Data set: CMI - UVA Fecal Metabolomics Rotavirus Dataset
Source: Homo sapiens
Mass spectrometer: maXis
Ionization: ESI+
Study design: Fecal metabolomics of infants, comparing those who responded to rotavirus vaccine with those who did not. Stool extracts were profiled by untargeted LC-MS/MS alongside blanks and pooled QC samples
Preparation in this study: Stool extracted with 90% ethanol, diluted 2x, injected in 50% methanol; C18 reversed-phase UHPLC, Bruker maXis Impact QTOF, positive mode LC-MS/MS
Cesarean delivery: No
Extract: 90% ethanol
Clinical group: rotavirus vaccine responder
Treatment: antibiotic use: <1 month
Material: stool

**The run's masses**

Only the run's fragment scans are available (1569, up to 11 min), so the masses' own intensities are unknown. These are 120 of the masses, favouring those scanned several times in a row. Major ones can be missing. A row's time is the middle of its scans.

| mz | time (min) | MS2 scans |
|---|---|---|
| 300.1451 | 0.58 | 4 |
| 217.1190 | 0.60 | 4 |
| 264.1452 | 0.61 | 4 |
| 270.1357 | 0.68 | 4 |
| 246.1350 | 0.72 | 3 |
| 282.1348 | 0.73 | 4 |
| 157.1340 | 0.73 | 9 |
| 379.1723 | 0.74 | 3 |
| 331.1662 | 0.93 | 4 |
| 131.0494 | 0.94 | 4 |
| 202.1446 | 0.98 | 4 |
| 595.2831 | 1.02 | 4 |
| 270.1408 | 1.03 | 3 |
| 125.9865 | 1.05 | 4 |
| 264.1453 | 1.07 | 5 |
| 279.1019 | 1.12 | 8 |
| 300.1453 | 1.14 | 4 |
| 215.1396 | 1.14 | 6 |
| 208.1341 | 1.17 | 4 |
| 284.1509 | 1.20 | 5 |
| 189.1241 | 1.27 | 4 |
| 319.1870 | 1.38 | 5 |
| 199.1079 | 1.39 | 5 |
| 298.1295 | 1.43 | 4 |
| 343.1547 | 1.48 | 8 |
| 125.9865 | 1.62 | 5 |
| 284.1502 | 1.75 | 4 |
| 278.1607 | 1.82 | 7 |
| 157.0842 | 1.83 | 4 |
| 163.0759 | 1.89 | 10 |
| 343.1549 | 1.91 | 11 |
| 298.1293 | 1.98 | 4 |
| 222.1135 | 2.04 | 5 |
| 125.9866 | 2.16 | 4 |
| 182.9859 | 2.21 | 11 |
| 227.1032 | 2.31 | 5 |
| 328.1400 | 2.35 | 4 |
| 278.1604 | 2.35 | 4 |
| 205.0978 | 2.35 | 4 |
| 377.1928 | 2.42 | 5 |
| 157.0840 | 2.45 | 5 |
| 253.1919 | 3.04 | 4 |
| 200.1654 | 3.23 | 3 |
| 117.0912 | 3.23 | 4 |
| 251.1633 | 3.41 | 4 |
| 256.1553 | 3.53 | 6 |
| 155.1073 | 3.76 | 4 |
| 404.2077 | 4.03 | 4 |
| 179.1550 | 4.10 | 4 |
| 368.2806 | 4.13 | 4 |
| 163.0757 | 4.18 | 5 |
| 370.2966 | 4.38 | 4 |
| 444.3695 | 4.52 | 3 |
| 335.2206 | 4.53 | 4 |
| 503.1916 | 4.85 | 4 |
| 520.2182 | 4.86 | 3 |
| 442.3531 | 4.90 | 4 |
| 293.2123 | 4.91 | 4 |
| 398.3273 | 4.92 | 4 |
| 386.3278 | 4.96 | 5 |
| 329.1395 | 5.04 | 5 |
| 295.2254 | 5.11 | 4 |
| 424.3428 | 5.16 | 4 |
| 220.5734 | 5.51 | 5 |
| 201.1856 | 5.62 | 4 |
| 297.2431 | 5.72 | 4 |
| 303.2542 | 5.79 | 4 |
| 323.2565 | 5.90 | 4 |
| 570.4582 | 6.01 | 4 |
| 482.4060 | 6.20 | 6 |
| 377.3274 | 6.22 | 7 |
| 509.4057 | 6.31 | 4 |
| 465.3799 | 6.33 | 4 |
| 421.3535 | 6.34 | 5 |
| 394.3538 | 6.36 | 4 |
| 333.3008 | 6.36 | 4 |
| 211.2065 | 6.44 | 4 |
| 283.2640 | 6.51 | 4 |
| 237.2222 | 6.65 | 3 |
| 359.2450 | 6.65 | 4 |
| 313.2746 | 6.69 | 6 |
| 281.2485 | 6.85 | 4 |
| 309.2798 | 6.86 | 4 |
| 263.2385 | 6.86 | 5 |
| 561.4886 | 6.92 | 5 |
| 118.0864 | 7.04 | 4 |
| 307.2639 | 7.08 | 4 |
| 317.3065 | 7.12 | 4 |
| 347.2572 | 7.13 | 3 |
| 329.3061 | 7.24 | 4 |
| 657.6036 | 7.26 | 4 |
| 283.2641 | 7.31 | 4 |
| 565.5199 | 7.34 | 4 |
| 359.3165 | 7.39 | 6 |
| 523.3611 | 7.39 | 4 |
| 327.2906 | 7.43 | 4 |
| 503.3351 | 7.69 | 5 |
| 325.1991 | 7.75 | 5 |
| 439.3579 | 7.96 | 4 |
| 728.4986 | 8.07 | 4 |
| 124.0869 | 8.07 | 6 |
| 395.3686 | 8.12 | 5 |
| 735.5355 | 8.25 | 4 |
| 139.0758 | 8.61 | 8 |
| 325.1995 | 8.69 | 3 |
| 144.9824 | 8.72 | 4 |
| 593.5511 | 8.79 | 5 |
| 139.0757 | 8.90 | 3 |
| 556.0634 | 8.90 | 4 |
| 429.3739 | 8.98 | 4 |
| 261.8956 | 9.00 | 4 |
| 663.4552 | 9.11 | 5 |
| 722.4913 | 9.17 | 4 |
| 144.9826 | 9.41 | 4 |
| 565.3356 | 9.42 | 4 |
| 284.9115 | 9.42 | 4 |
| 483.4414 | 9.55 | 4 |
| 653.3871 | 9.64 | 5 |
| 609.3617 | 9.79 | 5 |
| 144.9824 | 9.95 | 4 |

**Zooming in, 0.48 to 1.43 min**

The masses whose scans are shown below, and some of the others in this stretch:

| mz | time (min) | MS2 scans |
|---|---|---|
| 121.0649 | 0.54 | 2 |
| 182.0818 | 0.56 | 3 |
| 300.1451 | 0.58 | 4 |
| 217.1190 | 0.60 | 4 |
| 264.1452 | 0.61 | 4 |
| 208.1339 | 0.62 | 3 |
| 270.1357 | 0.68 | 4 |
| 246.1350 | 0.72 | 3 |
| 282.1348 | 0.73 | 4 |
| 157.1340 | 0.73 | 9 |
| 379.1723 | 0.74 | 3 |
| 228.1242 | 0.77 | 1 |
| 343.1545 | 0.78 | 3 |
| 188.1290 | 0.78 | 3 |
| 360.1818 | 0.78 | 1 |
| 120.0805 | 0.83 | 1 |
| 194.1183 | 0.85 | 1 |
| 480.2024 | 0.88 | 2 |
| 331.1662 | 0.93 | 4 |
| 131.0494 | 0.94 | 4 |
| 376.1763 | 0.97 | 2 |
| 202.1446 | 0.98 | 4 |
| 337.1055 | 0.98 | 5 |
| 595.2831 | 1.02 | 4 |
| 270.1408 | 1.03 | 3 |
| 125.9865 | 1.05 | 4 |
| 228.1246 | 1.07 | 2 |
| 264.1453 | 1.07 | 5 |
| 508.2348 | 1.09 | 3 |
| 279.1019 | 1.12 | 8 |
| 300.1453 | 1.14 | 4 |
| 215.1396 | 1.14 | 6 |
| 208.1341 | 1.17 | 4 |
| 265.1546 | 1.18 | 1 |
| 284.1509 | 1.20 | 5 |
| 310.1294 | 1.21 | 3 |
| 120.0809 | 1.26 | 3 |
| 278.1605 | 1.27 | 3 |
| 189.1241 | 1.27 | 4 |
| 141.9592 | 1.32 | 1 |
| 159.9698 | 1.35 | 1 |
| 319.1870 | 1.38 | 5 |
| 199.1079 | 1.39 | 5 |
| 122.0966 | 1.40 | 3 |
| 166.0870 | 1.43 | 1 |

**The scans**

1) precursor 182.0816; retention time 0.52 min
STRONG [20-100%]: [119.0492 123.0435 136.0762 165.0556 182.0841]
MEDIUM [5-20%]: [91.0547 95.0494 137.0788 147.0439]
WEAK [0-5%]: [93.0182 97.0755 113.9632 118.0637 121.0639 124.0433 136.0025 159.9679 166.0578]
The ion is C9H12NO3+.
Fragment ions: 165.0556 C9H9O3+ (loss of NH3); 147.0439 C9H7O2+ (loss of H2O + NH3); 136.0762 C8H10NO+ (loss of CH2O2); 123.0435 C7H7O2+ (loss of C2H5NO); 119.0492 C8H7O+ (loss of CH5NO2); 95.0494 C6H7O+ (loss of C3H5NO2); 91.0547 C7H7+ (loss of C2H5NO3)

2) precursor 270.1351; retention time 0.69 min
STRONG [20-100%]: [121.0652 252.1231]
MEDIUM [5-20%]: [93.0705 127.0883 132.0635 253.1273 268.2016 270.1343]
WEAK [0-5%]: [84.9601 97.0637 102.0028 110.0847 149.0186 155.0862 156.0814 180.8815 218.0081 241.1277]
Likely formula C13H19NO5 ([M+H]+, ion C13H20NO5+).
Fragment ions: 270.1343 C13H20NO5+ precursor; 252.1231 C13H18NO4+ (loss of H2O); 156.0814 C11H10N+; 155.0862 C12H11+; 121.0652 C8H9O+; 93.0705 C7H9+

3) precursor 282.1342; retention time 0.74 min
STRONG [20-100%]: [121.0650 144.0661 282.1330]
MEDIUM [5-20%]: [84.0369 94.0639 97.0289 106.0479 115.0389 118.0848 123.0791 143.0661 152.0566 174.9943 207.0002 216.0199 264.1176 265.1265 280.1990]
Likely formula C14H19NO5 ([M+H]+, ion C14H20NO5+).
Fragment ions: 282.1330 C14H20NO5+ precursor; 144.0661 C6H10NO3+; 121.0650 C8H9O+; 115.0389 C5H7O3+; 97.0289 C5H5O2+

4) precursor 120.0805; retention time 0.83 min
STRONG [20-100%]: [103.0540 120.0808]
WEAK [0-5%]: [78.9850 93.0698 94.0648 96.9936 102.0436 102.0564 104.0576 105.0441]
The ion is C8H10N+.
Fragment ions: 120.0808 C8H10N+ precursor; 103.0540 C8H7+ (loss of NH3); 94.0648 C6H8N+ (loss of C2H2); 93.0698 C7H9+ (loss of HCN)

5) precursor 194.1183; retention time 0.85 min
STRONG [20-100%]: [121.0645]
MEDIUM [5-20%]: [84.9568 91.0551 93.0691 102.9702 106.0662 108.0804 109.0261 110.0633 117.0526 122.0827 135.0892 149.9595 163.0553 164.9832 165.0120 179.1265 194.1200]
The ion is C11H16NO2+.
Fragment ions: 194.1200 C11H16NO2+ precursor; 121.0645 C8H9O+ (loss of C3H7NO); 108.0804 C7H10N+ (loss of C4H6O2); 106.0662 C7H8N+ (loss of C4H8O2); 93.0691 C7H9+; 91.0551 C7H7+

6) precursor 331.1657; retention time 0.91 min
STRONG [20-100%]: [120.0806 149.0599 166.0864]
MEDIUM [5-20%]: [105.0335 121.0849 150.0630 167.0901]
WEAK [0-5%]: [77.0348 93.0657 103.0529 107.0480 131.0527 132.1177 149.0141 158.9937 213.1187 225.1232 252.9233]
The ion is C18H23N2O4+.
Fragment ions: 166.0864 C9H12NO2+; 149.0599 C9H9O2+; 120.0806 C8H10N+; 105.0335 C7H5O+

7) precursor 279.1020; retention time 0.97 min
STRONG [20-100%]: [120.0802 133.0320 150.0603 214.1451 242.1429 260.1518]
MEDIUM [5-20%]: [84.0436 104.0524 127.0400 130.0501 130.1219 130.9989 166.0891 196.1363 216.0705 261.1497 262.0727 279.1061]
The ion is C10H19N2O5S+. This scan alone may not settle the call. Much of the strong signal is not assigned to this ion.

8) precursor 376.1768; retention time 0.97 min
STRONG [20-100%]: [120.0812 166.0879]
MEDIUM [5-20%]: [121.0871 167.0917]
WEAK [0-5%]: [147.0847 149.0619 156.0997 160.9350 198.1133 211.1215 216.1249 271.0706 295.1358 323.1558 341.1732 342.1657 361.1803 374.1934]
Best ion formula, uncertain: C20H26NO6+. This scan alone may not settle the call.

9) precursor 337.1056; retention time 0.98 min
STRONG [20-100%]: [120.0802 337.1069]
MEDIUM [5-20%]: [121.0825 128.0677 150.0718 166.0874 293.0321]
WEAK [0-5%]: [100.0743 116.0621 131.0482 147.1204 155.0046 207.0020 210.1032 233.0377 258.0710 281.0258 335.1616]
Low-mass fragments fit 120.0802 C8H10N+. Often a marker: 120.0802 (phenylalanine immonium); isomers are possible.

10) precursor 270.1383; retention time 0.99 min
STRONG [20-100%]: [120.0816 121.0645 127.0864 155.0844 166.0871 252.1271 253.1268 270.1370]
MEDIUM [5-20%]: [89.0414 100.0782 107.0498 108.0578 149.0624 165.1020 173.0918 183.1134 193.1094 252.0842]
Mass differences fit H2O to 252.1271. Low-mass fragments fit 127.0864 C6H11N2O+, 107.0498 C7H7O+.

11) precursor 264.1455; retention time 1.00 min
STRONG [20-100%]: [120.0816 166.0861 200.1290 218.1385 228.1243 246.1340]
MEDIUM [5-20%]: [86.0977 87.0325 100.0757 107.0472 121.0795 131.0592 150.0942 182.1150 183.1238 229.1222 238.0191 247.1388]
Likely formula C11H21NO6 ([M+H]+, ion C11H22NO6+). Class: Carboxylic acids and derivatives.
Fragment ions: 246.1340 C11H20NO5+ (loss of H2O); 218.1385 C10H20NO4+ (loss of CH2O2); 200.1290 C10H18NO3+ (loss of CH2O2 + H2O); 166.0861 C9H12NO2+; 120.0816 C8H10N+; 100.0757 C5H10NO+

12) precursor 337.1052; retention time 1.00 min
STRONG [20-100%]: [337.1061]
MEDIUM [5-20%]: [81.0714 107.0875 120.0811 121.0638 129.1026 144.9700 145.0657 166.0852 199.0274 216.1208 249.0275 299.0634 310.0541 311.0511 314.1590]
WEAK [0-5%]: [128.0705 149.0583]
Low-mass fragments fit 129.1026 C6H13N2O+, 128.0705 C6H10NO2+, 120.0811 C8H10N+. Often a marker: 120.0811 (phenylalanine immonium); isomers are possible.

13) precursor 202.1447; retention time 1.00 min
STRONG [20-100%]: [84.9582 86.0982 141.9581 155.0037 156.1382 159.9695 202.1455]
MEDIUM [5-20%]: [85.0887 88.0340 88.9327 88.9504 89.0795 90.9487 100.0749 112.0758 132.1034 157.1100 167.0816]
The ion is C10H20NO3+.

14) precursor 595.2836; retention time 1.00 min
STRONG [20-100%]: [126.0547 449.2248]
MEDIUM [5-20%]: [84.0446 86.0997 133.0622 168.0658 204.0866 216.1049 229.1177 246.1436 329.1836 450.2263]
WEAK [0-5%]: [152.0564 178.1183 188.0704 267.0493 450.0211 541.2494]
Mass differences fit C6H10O4 to 449.2248. Low-mass fragments fit 168.0658 C8H10NO3+, 84.0446 C4H6NO+.

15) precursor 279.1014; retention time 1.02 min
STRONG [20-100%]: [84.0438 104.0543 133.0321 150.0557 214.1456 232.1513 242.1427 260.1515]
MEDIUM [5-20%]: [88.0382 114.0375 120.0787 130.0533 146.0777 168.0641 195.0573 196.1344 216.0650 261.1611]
The ion is C10H19N2O5S+.

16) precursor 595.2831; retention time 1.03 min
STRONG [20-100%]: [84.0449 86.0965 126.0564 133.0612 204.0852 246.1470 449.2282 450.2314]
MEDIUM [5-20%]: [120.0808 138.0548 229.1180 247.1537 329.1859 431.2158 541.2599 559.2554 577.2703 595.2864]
Low-mass fragments fit 138.0548 C7H8NO2+, 120.0808 C8H10N+, 86.0965 C5H12N+, 84.0449 C4H6NO+. Often a marker: 86.0965 (leucine or isoleucine immonium), 84.0449 (glutamate or glutamine fragment); isomers are possible.

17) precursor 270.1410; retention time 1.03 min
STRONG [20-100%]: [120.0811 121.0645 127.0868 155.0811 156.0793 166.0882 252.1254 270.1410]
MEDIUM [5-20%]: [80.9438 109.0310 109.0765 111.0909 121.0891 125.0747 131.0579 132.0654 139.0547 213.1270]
Low-mass fragments fit 132.0654 C5H10NO3+, 127.0868 C6H11N2O+.

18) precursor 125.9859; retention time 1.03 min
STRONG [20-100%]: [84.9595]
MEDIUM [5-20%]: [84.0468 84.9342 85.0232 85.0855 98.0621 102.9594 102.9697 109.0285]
Likely calcium adduct ion: CaC3H4NO2+.

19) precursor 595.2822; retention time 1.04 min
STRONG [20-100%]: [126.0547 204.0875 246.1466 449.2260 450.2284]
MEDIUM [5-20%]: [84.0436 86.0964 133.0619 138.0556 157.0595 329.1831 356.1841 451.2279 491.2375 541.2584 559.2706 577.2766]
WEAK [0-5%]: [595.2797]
Low-mass fragments fit 138.0556 C7H8NO2+, 86.0964 C5H12N+.

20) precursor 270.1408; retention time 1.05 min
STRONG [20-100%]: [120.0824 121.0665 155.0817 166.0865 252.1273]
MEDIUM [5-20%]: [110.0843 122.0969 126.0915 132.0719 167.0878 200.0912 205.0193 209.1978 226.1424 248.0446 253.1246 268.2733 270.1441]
Low-mass fragments fit 126.0915 C7H12NO+.

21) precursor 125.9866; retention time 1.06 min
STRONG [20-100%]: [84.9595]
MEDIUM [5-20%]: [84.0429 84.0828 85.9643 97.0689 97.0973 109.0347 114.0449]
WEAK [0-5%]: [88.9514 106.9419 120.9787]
Likely inorganic or metal-containing ion.

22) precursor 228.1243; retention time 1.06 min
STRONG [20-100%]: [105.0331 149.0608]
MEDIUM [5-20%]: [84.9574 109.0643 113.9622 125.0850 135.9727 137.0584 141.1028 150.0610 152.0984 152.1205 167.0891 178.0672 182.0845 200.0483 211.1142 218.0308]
[M+NH4]+ of C11H14O4, probably 2-(2-Hydroxyethoxy)ethyl benzoate, O=C(OCCOCCO)c1ccccc1. This scan alone may not settle the call.
Possible structures for C11H14O4 [M+NH4]+ (probability): 2-(2-Hydroxyethoxy)ethyl benzoate, O=C(OCCOCCO)c1ccccc1 (0.76); not listed (0.24)
Fragment ions: 149.0608 C9H9O2+ (piece *CCOC(=O)c1ccccc1); 109.0643 C7H9O+; 105.0331 C7H5O+ benzoyl

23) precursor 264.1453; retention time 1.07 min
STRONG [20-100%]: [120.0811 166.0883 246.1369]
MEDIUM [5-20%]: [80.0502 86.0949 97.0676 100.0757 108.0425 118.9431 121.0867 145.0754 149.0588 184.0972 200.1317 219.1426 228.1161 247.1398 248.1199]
The ion is C11H22NO6+. This scan alone may not settle the call.
Fragment ions: 184.0972 C9H14NO3+; 120.0811 C8H10N+; 100.0757 C5H10NO+; 80.0502 C5H6N+

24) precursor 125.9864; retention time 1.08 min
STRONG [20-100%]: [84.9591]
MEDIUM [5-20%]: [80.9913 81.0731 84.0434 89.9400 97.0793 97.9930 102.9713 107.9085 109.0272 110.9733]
Likely inorganic or metal-containing ion.

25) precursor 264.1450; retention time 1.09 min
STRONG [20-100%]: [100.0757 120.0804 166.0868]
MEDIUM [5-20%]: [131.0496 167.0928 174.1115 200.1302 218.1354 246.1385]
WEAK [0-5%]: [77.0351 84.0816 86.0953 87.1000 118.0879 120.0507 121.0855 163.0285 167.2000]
The ion is C11H22NO6+. This scan alone may not settle the call.
Fragment ions: 166.0868 C9H12NO2+; 131.0496 C9H7O+; 120.0804 C8H10N+; 100.0757 C5H10NO+; 84.0816 C5H10N+

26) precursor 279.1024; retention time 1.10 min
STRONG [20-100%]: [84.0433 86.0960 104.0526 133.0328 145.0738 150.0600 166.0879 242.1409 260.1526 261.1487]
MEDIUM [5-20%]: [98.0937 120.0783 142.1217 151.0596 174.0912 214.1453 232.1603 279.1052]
Best ion formula, uncertain: C10H19N2O5S+. This scan alone may not settle the call. Much of the strong signal is not assigned to this ion.

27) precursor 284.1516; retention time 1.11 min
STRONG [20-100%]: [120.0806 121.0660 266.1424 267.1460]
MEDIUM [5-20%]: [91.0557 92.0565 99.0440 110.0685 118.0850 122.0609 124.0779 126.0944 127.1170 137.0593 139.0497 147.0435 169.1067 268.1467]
Low-mass fragments fit 120.0806 C8H10N+. Often a marker: 120.0806 (phenylalanine immonium); isomers are possible.

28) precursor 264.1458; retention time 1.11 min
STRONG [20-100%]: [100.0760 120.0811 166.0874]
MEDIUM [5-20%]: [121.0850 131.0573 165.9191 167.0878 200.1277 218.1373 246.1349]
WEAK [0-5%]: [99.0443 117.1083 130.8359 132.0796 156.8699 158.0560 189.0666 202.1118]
The ion is C11H22NO6+. This scan alone may not settle the call.
Fragment ions: 200.1277 C10H18NO3+ (loss of CH2O2 + H2O); 120.0811 C8H10N+; 100.0760 C5H10NO+; 99.0443 C5H7O2+

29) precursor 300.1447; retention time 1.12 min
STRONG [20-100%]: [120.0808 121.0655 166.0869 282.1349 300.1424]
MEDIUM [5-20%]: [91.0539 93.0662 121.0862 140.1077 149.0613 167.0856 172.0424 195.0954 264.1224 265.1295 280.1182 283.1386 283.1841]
Likely formula C14H21NO6 ([M+H]+, ion C14H22NO6+).
Fragment ions: 300.1424 C14H22NO6+ precursor; 282.1349 C14H20NO5+ (loss of H2O); 264.1224 C14H18NO4+ (loss of 2 H2O); 167.0856 C13H11+; 166.0869 C9H12NO2+; 140.1077 C8H14NO+; 121.0655 C8H9O+; 120.0808 C8H10N+; 91.0539 C7H7+

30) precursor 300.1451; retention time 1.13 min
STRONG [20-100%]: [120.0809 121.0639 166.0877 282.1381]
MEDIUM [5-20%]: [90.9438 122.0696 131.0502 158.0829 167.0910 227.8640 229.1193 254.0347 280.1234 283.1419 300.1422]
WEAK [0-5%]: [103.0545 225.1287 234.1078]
Likely formula C14H21NO6 ([M+H]+, ion C14H22NO6+).

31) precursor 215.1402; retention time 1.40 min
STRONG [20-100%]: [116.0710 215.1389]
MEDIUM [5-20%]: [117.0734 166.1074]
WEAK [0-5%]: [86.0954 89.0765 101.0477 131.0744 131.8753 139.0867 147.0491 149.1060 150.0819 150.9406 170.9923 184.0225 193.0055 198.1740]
Best ion formula, uncertain: C10H19N2O3+.
Possible structures for C10H18N2O3 [M+H]+ (probability): Valylproline, CC(C)C(N)C(=O)N1CCCC1C(=O)O (0.13); not listed (0.87)
Fragment ions: 215.1389 C10H19N2O3+ precursor; 116.0710 C5H10NO2+ (loss of C5H9NO)

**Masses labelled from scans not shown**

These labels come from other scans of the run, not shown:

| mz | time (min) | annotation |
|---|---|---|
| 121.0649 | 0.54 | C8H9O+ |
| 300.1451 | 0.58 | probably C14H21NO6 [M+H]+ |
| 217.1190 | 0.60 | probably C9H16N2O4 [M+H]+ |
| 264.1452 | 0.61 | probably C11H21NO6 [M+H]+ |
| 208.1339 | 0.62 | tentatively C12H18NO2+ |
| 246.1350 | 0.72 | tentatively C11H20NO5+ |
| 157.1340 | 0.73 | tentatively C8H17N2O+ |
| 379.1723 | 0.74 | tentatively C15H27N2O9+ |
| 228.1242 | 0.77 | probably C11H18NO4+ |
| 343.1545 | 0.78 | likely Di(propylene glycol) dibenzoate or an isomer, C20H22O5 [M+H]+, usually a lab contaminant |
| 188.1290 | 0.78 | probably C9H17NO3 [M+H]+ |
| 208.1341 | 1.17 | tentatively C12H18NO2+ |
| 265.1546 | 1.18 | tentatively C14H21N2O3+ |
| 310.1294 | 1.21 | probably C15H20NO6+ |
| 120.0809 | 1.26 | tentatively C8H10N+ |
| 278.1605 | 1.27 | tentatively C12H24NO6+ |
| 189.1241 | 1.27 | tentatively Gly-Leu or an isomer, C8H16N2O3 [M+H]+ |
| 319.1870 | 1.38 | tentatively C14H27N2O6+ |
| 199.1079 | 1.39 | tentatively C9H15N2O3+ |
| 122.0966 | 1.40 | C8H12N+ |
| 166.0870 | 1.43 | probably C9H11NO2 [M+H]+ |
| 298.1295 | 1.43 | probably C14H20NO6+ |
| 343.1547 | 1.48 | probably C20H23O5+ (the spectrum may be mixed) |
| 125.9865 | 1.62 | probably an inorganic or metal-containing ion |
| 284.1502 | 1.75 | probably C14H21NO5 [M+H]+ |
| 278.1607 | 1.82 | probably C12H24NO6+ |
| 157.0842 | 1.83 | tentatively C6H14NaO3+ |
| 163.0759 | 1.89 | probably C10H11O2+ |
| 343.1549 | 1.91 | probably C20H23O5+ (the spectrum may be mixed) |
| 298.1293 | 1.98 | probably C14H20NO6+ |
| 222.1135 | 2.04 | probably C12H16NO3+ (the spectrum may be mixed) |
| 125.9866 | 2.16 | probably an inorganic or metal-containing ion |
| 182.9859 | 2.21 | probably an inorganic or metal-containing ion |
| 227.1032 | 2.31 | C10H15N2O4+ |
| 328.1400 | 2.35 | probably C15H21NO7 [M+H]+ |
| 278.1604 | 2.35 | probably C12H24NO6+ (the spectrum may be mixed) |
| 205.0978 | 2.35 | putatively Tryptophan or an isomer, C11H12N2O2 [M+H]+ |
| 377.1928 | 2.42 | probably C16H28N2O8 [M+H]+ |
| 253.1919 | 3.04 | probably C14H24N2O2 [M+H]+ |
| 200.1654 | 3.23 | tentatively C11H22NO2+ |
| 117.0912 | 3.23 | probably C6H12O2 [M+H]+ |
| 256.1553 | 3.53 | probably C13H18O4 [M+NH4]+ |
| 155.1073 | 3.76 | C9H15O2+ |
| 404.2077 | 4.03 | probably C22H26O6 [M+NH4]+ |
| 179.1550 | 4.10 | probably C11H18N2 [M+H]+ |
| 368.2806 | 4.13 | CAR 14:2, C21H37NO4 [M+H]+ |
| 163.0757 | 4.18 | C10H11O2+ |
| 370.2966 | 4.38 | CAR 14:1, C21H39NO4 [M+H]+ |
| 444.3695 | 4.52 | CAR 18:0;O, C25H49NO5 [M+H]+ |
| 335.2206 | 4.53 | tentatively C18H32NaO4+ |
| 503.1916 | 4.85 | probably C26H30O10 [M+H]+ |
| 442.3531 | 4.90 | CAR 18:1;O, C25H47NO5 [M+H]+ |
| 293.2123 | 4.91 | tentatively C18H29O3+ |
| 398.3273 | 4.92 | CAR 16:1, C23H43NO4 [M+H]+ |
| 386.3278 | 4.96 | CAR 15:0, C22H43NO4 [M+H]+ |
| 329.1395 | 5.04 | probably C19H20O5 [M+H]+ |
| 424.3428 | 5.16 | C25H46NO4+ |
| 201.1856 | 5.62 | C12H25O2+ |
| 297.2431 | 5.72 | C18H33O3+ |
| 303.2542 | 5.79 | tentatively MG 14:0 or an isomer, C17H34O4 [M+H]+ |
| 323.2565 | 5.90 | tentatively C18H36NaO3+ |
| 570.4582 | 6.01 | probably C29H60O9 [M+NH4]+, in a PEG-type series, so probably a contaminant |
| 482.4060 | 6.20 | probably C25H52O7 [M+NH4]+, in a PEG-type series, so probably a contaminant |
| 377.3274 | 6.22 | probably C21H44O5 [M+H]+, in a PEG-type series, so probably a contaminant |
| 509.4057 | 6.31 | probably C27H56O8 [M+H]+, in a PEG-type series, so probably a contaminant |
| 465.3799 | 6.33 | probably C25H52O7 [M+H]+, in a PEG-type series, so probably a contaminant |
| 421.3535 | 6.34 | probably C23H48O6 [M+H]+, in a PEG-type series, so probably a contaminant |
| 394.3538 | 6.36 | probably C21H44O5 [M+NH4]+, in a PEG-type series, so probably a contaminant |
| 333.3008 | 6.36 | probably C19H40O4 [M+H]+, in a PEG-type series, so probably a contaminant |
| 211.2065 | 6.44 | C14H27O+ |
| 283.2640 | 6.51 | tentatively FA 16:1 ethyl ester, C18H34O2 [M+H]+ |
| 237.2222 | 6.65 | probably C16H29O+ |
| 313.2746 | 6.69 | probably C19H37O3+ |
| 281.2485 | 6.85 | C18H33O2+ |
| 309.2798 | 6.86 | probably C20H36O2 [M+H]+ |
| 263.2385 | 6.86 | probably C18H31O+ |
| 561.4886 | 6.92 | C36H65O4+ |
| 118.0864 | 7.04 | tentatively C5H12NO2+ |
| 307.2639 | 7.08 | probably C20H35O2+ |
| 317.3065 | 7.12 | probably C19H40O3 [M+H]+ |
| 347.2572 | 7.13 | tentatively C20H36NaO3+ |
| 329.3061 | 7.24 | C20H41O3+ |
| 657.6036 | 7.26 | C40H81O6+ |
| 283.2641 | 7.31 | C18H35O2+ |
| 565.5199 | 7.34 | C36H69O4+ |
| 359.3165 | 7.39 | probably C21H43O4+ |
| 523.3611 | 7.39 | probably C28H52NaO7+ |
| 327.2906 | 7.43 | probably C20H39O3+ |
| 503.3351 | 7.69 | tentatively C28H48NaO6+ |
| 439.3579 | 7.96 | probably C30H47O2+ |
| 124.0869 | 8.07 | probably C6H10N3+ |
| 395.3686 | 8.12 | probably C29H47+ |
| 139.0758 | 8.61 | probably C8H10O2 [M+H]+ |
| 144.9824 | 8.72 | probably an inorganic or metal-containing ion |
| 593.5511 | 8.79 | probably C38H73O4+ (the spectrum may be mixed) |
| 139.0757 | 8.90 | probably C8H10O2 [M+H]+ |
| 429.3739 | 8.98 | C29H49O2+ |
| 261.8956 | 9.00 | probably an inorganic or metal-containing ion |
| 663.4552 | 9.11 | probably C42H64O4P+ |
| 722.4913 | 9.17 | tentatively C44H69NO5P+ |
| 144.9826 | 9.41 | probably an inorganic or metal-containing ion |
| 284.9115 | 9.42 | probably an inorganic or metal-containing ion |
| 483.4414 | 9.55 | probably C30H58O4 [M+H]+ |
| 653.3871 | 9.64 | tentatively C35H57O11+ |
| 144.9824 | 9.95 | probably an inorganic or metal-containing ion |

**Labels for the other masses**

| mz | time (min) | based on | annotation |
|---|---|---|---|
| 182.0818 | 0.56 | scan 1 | C9H12NO3+ |
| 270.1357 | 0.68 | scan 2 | probably C13H19NO5 [M+H]+ |
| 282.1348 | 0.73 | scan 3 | probably C14H19NO5 [M+H]+ |
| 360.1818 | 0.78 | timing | probably [M+NH4]+ of the molecule that gives 343.1545 (likely Di(propylene glycol) dibenzoate or an isomer), usually a lab contaminant |
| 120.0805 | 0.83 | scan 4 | C8H10N+ |
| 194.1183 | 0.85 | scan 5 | C11H16NO2+ |
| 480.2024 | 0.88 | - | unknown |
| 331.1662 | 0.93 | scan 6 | C18H23N2O4+ |
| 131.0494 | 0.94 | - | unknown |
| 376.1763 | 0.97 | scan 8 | tentatively C20H26NO6+ |
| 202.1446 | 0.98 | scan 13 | probably C10H20NO3+ |
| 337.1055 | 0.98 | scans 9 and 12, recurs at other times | unknown (perhaps background, or a peak's tail) |
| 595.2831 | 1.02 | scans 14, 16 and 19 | unknown |
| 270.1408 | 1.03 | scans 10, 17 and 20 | unknown |
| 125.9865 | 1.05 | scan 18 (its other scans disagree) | probably a calcium adduct ion |
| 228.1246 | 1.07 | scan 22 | likely 2-(2-Hydroxyethoxy)ethyl benzoate, C11H14O4 [M+NH4]+, usually a lab contaminant |
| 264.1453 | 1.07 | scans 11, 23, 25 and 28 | probably C11H21NO6 [M+H]+ |
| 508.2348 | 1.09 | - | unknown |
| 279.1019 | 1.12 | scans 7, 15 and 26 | probably C10H19N2O5S+ (the spectrum may be mixed) |
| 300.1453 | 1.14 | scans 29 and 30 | probably C14H21NO6 [M+H]+ |
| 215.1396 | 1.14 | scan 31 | tentatively C10H19N2O3+ |
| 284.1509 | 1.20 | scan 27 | unknown |
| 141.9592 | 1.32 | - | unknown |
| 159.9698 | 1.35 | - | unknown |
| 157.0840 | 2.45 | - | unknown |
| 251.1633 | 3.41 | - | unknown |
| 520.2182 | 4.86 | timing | probably [M+NH4]+ of the molecule that gives 503.1916 (C26H30O10) |
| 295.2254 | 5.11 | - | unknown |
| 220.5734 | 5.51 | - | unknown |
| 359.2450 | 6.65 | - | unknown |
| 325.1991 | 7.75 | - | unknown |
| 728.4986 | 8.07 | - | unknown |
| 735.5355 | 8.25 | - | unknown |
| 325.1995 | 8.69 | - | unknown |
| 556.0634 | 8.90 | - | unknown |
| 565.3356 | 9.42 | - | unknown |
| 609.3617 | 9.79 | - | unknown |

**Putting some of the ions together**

- At 0.78 min, 2 masses probably come from one molecule, likely Di(propylene glycol) dibenzoate or an isomer (C20H22O5), usually a lab contaminant: 343.1545 [M+H]+ and 360.1818 [M+NH4]+.
- At 4.85 min, 2 masses probably come from one molecule, C26H30O10: 503.1916 [M+H]+ and 520.2182 [M+NH4]+.